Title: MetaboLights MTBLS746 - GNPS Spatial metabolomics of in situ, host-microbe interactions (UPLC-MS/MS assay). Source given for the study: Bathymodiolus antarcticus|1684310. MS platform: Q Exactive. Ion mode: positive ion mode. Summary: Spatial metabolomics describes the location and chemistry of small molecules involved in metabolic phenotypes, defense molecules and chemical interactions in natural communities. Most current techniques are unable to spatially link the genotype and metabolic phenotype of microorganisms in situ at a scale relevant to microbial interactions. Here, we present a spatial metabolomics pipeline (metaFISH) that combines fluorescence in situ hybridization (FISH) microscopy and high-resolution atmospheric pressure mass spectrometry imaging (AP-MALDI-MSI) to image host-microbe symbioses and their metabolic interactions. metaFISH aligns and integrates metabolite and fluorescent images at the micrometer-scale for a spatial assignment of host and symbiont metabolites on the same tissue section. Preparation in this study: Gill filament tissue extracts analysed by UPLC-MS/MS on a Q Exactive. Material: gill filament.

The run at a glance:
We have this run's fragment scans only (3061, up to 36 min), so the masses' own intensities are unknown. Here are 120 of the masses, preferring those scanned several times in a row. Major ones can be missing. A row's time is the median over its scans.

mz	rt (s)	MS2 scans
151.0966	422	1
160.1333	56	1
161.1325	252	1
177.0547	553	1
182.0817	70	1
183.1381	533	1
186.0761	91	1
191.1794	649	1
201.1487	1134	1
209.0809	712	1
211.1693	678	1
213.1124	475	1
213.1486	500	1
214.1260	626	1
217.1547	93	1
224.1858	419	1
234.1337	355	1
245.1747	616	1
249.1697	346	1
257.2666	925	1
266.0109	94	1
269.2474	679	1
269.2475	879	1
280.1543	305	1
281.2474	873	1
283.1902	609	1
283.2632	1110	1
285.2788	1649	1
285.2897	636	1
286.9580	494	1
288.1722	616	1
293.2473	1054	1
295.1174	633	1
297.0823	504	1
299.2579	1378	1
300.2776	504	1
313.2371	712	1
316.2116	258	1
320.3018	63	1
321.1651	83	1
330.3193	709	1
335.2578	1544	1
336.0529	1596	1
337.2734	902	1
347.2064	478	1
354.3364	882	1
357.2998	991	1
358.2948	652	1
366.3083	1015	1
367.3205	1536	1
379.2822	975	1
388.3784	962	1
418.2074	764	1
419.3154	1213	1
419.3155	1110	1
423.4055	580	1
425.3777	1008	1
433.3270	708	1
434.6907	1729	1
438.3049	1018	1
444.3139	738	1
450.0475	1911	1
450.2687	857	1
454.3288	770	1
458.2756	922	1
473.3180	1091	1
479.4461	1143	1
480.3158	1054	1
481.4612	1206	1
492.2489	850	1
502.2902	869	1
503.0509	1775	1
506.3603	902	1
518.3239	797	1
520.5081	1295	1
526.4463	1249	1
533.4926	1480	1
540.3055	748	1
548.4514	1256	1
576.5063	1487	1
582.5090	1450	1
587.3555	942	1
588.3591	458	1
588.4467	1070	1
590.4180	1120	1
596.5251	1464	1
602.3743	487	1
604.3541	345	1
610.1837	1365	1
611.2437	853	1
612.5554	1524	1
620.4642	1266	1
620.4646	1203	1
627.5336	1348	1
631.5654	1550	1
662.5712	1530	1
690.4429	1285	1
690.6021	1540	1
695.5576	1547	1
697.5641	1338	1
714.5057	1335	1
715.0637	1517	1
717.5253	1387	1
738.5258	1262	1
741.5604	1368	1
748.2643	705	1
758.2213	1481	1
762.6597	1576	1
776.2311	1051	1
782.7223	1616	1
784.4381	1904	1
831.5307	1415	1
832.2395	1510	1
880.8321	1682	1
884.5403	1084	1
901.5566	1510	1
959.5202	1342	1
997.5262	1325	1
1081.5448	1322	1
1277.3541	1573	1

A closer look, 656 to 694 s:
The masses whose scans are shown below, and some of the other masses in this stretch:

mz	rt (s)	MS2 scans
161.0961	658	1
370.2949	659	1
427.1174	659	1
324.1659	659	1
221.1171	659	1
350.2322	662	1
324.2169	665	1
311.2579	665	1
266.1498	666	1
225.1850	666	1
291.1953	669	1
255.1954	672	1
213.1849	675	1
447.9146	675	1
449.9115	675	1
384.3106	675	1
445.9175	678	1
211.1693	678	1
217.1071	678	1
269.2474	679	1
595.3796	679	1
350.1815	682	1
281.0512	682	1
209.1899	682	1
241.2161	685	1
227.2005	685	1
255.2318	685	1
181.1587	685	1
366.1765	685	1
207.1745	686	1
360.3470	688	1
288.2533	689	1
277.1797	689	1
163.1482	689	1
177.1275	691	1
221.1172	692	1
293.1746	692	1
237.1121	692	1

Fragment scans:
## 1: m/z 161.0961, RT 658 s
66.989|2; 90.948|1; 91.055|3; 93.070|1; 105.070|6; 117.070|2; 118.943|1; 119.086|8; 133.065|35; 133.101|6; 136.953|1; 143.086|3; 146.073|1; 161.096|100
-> Composition C11H13O+; not identified further.
Peaks:
91.055 C7H7+ (C4H6O lost)
105.070 C8H9+ (C3H4O lost)
117.070 C9H9+ (C2H4O lost)
119.086 C9H11+ (C2H2O lost)
133.065 C9H9O+ (C2H4 lost)
133.101 C10H13+ (CO lost)
143.086 C11H11+ (H2O lost)
161.096 C11H13O+ precursor

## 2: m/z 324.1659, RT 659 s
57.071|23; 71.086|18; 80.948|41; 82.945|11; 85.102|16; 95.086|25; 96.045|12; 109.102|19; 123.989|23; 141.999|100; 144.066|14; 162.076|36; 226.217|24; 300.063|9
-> Tentatively N-(2-hydroxysulfonothioylethyl)dodecanamide, CCCCCCCCCCCC(=O)NCCS(=O)(O)=S or a related isomer (C14H29NO3S2, [M+H]+). Class: Fatty Acyls.
Peaks:
57.071 C4H9+
71.086 C5H11+
85.102 C6H13+
95.086 C7H11+
96.045 C5H6NO+
109.102 C8H13+
123.989 C2H6NOS2+
141.999 C2H8NO2S2+
144.066 C6H10NO3+
226.217 C14H28NO+ (H2O2S2 lost)

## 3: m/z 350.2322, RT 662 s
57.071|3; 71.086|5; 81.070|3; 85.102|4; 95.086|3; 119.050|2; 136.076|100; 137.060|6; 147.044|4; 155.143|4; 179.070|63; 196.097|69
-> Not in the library, but it fragments like C10:0 N-Acyl Tyrosine (CCCCCCCCCC(=O)NC(Cc1ccc(O)cc1)C(=O)O) offset by +14.0157 = +CH2. Ion C20H32NO4+, neutral C20H31NO4. Likely change: one more CH2 (methylated form or homolog).
Peaks:
57.071 C4H9+
71.086 C5H11+
81.070 C6H9+
85.102 C6H13+
95.086 C7H11+
119.050 C8H7O+
136.076 C8H10NO+
137.060 C8H9O2+
147.044 C9H7O2+
155.143 C10H19O+
179.070 C10H11O3+
196.097 C10H14NO3+

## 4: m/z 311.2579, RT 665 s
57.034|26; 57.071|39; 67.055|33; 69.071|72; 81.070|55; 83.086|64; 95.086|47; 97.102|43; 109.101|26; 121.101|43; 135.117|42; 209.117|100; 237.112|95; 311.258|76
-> Composition C19H35O3+; not identified further.
Peaks:
57.034 C3H5O+
57.071 C4H9+
67.055 C5H7+
69.071 C5H9+
81.070 C6H9+
83.086 C6H11+
95.086 C7H11+
97.102 C7H13+
109.101 C8H13+
121.101 C9H13+
135.117 C10H15+
311.258 C19H35O3+ precursor

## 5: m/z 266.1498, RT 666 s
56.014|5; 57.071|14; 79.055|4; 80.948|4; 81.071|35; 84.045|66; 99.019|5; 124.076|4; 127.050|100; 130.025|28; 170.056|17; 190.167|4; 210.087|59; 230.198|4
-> Likely formula C13H19N3O3 ([M+H]+, ion C13H20N3O3+).
Chance of each structure for C13H19N3O3 [M+H]+:
0.10 C=CCn1c(=O)n(CC=C)c(=O)n(C(C)(C)C)c1=O (in silico)
0.04 1-butyl-3,5-bis(prop-2-enyl)-1,3,5-triazinane-2,4,6-trione, C=CCn1c(=O)n(CC=C)c(=O)n(CCCC)c1=O
0.86 not listed
Peaks:
56.014 C2H2NO+
57.071 C4H9+
79.055 C6H7+
81.071 C6H9+
84.045 C4H6NO+
99.019 C3H3N2O2+
127.050 C5H7N2O2+
130.025 C3H4N3O3+
170.056 C6H8N3O3+ (C7H12 lost)
210.087 C9H12N3O3+ (C4H8 lost)

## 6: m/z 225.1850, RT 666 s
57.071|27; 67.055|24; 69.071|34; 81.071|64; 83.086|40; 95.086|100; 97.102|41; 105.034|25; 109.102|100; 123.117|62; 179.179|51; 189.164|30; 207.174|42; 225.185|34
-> Composition C14H25O2+; not identified further.
Peaks:
57.071 C4H9+
67.055 C5H7+
69.071 C5H9+
81.071 C6H9+
83.086 C6H11+
95.086 C7H11+
97.102 C7H13+
109.102 C8H13+
123.117 C9H15+
179.179 C13H23+ (CH2O2 lost)
189.164 C14H21+ (2 H2O lost)
207.174 C14H23O+ (H2O lost)
225.185 C14H25O2+ precursor

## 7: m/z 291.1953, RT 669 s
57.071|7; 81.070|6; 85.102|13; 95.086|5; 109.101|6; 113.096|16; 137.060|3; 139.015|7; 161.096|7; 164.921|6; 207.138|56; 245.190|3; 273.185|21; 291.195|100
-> Composition C18H27O3+; not identified further.
Peaks:
57.071 C4H9+
81.070 C6H9+
85.102 C6H13+
95.086 C7H11+
109.101 C8H13+
113.096 C7H13O+
137.060 C8H9O2+
161.096 C11H13O+
207.138 C13H19O2+ (C5H8O lost)
245.190 C17H25O+ (CH2O2 lost)
291.195 C18H27O3+ precursor

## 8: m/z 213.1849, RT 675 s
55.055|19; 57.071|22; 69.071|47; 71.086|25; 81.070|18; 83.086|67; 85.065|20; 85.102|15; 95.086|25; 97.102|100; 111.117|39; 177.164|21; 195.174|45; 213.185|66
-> Composition C13H25O2+; not identified further.
Chance of each structure:
0.04 13-Hydroxytridecanoic acid, O=C(O)CCCCCCCCCCCCO as [M+H-H2O]+
0.04 delta-Tridecalactone, CCCCCCCCC1CCCC(=O)O1 as [M+H]+
0.03 8-hydroxytridecanoic acid, CCCCCC(O)CCCCCCC(=O)O as [M+H-H2O]+
0.89 not listed
Peaks:
55.055 C4H7+
57.071 C4H9+
69.071 C5H9+
71.086 C5H11+
81.070 C6H9+
83.086 C6H11+
85.065 C5H9O+
85.102 C6H13+
95.086 C7H11+
97.102 C7H13+
111.117 C8H15+
177.164 C13H21+ (2 H2O lost)
195.174 C13H23O+ (H2O lost)
213.185 C13H25O2+ precursor

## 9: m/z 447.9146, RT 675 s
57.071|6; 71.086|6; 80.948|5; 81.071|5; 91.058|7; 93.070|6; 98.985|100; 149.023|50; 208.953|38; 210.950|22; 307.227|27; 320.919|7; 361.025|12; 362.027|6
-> Small ions: 93.070 C7H9+, 71.086 C5H11+, 57.071 C4H9+.

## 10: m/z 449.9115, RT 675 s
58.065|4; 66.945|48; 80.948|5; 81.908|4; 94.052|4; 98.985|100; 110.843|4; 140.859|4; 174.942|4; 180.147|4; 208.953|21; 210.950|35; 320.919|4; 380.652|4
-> Reads as inorganic or metal-containing ion.

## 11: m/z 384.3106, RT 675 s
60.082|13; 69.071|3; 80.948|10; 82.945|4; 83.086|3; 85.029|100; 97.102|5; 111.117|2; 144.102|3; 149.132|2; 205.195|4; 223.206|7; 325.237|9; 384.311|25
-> acylcarnitine; CAR 15:1; C22H41NO4; [M+H]+.
Peaks:
60.082 C3H10N+
85.029 C4H5O2+
97.102 C7H13+
223.206 C15H27O+
384.311 C22H42NO4+ precursor

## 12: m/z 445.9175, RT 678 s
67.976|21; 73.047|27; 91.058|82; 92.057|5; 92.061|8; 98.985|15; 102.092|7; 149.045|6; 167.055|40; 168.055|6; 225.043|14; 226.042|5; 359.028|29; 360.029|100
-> Reads as siloxane background ion.

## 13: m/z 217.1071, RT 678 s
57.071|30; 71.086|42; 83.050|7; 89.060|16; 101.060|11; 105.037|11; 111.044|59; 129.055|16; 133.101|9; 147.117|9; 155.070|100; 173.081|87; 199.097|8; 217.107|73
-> Ion formula probably C9H14N4NaO+.

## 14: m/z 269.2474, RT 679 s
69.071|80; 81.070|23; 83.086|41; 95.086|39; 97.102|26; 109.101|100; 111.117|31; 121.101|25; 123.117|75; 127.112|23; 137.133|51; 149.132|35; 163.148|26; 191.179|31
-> Likely formula C17H32O2 ([M+H]+, ion C17H33O2+).
Chance of each structure for C17H32O2 [M+H]+:
0.16 CC(O)CC1C(C)(O)CCC2C(C)(C)CCCC21C
0.84 not listed
Peaks:
69.071 C5H9+
81.070 C6H9+
83.086 C6H11+
95.086 C7H11+
97.102 C7H13+
109.101 C8H13+
111.117 C8H15+
121.101 C9H13+
123.117 C9H15+
127.112 C8H15O+
137.133 C10H17+
191.179 C14H23+

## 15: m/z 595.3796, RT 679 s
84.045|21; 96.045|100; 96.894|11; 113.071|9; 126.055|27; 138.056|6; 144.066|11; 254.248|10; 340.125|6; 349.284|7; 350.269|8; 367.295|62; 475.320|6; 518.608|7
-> Small ions: 144.066 C6H10NO3+, 138.056 C7H8NO2+, 126.055 C6H8NO2+, 113.071 C5H9N2O+, 96.045 C5H6NO+, 84.045 C4H6NO+.

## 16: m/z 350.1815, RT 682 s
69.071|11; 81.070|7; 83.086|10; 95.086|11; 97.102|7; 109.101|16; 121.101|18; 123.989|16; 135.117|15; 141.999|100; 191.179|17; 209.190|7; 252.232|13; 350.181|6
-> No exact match. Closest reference: FA 14:1 amide of taurine ([M+H]+ 334.2047), shifted by +15.9772 (+S -O). So [M+H]+ of C16H31NO3S2. The link is tentative.
Peaks:
81.070 C6H9+
83.086 C6H11+
95.086 C7H11+
97.102 C7H13+
109.101 C8H13+
121.101 C9H13+
123.989 C2H6NOS2+
135.117 C10H15+
141.999 C2H8NO2S2+
191.179 C14H23+
209.190 C14H25O+
350.181 C16H32NO3S2+ precursor

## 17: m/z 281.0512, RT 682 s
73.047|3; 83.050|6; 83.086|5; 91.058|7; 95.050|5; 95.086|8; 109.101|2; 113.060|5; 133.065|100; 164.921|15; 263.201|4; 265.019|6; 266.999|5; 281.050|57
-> No confident match or formula.

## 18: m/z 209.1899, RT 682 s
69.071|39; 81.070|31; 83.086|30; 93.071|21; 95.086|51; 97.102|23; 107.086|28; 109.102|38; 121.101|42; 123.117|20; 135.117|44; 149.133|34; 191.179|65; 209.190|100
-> Composition C14H25O+; not identified further. Class: Fatty Acyls.
Peaks:
69.071 C5H9+
81.070 C6H9+
83.086 C6H11+
93.071 C7H9+
95.086 C7H11+
97.102 C7H13+
107.086 C8H11+
109.102 C8H13+
121.101 C9H13+ (C5H12O lost)
123.117 C9H15+ (C5H10O lost)
135.117 C10H15+ (C4H10O lost)
149.133 C11H17+ (C3H8O lost)
191.179 C14H23+ (H2O lost)
209.190 C14H25O+ precursor

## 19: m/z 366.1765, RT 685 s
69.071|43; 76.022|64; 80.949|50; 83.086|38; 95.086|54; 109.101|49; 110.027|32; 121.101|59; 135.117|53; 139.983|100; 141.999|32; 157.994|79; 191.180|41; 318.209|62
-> Small ions: 135.117 C10H15+, 121.101 C9H13+, 109.101 C8H13+, 95.086 C7H11+, 83.086 C6H11+, 69.071 C5H9+.

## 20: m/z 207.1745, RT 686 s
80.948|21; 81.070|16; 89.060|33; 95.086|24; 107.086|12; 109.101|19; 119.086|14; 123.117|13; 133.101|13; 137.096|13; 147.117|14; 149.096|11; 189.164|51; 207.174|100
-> Composition C14H23O+; not identified further.
Peaks:
81.070 C6H9+
95.086 C7H11+
107.086 C8H11+
109.101 C8H13+ (C6H10O lost)
119.086 C9H11+ (C5H12O lost)
123.117 C9H15+ (C5H8O lost)
133.101 C10H13+ (C4H10O lost)
137.096 C9H13O+ (C5H10 lost)
147.117 C11H15+ (C3H8O lost)
149.096 C10H13O+ (C4H10 lost)
189.164 C14H21+ (H2O lost)
207.174 C14H23O+ precursor

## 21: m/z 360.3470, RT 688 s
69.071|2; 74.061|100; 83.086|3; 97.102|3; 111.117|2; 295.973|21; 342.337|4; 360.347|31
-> Likely formula C21H45NO3 ([M+H]+, ion C21H46NO3+).
Peaks:
74.061 C3H8NO+
360.347 C21H46NO3+ precursor

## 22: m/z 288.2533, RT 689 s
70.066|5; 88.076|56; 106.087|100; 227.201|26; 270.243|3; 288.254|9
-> Level 2: Lauryl diethanolamide | C16H33NO3 | [M+H]+ | C(C)CCCCCCCCCC(=O)N(CCO)CCO Chain, branch and double-bond positions are not determined.
Peaks:
70.066 C4H8N+
88.076 C4H10NO+
106.087 C4H12NO2+
227.201 C14H27O2+ (C2H7NO lost)
270.243 C16H32NO2+ (H2O lost)
288.254 C16H34NO3+ precursor

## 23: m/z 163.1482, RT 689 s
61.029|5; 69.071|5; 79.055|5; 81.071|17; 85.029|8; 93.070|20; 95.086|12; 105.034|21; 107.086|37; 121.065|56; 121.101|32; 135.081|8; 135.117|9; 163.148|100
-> Composition C12H19+; not identified further.
Peaks:
69.071 C5H9+ (C7H10 lost)
79.055 C6H7+ (C6H12 lost)
81.071 C6H9+ (C6H10 lost)
93.070 C7H9+ (C5H10 lost)
95.086 C7H11+ (C5H8 lost)
107.086 C8H11+ (C4H8 lost)
121.101 C9H13+ (C3H6 lost)
135.117 C10H15+ (C2H4 lost)
163.148 C12H19+ precursor

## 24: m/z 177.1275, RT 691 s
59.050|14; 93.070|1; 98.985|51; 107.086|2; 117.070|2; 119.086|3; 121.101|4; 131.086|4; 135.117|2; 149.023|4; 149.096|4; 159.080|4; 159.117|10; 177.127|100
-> Composition C12H17O+; not identified further.

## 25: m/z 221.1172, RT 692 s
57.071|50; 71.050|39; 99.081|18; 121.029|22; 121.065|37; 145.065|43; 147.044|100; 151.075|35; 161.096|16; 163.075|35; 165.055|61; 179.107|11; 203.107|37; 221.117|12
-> Likely formula C13H16O3 ([M+H]+, ion C13H17O3+).
Peaks:
57.071 C4H9+
71.050 C4H7O+
99.081 C6H11O+
121.029 C7H5O2+
121.065 C8H9O+
145.065 C10H9O+ (C3H8O2 lost)
147.044 C9H7O2+ (C4H10O lost)
151.075 C9H11O2+ (C4H6O lost)
161.096 C11H13O+ (C2H4O2 lost)
163.075 C10H11O2+ (C3H6O lost)
165.055 C9H9O3+ (C4H8 lost)
179.107 C11H15O2+ (C2H2O lost)
203.107 C13H15O2+ (H2O lost)
221.117 C13H17O3+ precursor

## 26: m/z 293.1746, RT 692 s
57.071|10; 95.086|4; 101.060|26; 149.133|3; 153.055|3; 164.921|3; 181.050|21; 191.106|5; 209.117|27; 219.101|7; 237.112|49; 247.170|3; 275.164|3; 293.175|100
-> Likely formula C17H24O4 ([M+H]+, ion C17H25O4+).
Peaks:
57.071 C4H9+
95.086 C7H11+
101.060 C5H9O2+
149.133 C11H17+
153.055 C8H9O3+
181.050 C9H9O4+
191.106 C12H15O2+
209.117 C12H17O3+ (C5H8O lost)
219.101 C13H15O3+ (C4H10O lost)
237.112 C13H17O4+ (C4H8 lost)
247.170 C16H23O2+ (CH2O2 lost)
275.164 C17H23O3+ (H2O lost)
293.175 C17H25O4+ precursor

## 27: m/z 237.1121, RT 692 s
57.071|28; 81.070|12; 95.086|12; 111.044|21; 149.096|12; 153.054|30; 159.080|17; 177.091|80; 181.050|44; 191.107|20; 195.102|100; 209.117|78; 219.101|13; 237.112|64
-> The ion is best explained as C13H17O4+.
Peaks:
57.071 C4H9+
81.070 C6H9+
95.086 C7H11+
111.044 C6H7O2+
149.096 C10H13O+ (C3H4O3 lost)
153.054 C8H9O3+ (C5H8O lost)
159.080 C11H11O+ (C2H6O3 lost)
177.091 C11H13O2+ (C2H4O2 lost)
181.050 C9H9O4+ (C4H8 lost)
191.107 C12H15O2+ (CH2O2 lost)
195.102 C11H15O3+ (C2H2O lost)
209.117 C12H17O3+ (CO lost)
219.101 C13H15O3+ (H2O lost)
237.112 C13H17O4+ precursor

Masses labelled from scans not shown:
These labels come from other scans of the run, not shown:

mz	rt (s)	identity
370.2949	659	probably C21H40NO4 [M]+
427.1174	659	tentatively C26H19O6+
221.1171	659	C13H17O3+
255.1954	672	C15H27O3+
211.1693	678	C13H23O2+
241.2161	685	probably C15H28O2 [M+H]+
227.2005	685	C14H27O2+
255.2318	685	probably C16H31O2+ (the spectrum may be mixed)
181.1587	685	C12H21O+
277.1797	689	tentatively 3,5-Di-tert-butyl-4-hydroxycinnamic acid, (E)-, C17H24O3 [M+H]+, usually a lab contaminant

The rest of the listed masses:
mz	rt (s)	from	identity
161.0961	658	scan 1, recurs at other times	C11H13O+ (perhaps background, or a peak's tail)
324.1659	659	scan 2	tentatively N-(2-hydroxysulfonothioylethyl)dodecanamide or an isomer, C14H29NO3S2 [M+H]+
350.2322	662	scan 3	C20H32NO4+
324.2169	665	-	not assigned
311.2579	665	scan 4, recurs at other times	C19H35O3+ (perhaps background, or a peak's tail)
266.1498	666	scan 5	probably C13H19N3O3 [M+H]+
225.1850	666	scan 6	C14H25O2+
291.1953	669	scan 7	C18H27O3+
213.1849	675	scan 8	C13H25O2+
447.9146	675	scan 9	not assigned
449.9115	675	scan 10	probably an inorganic or metal-containing ion
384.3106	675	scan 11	CAR 15:1, C22H41NO4 [M+H]+
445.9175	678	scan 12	probably a siloxane background ion
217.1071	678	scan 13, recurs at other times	tentatively C9H14N4NaO+ (perhaps background, or a peak's tail)
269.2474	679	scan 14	probably C17H32O2 [M+H]+
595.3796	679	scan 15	not assigned
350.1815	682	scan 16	probably C16H31NO3S2 [M+H]+
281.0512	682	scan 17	not assigned
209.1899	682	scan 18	C14H25O+
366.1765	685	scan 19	not assigned
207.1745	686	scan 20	C14H23O+
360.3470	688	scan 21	probably C21H45NO3 [M+H]+
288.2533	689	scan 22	putatively Lauryl diethanolamide or an isomer, C16H33NO3 [M+H]+, usually a lab contaminant
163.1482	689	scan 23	C12H19+
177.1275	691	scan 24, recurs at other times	probably C12H17O+ (perhaps background, or a peak's tail)
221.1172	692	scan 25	probably C13H16O3 [M+H]+
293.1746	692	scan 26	probably C17H24O4 [M+H]+
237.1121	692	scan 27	C13H17O4+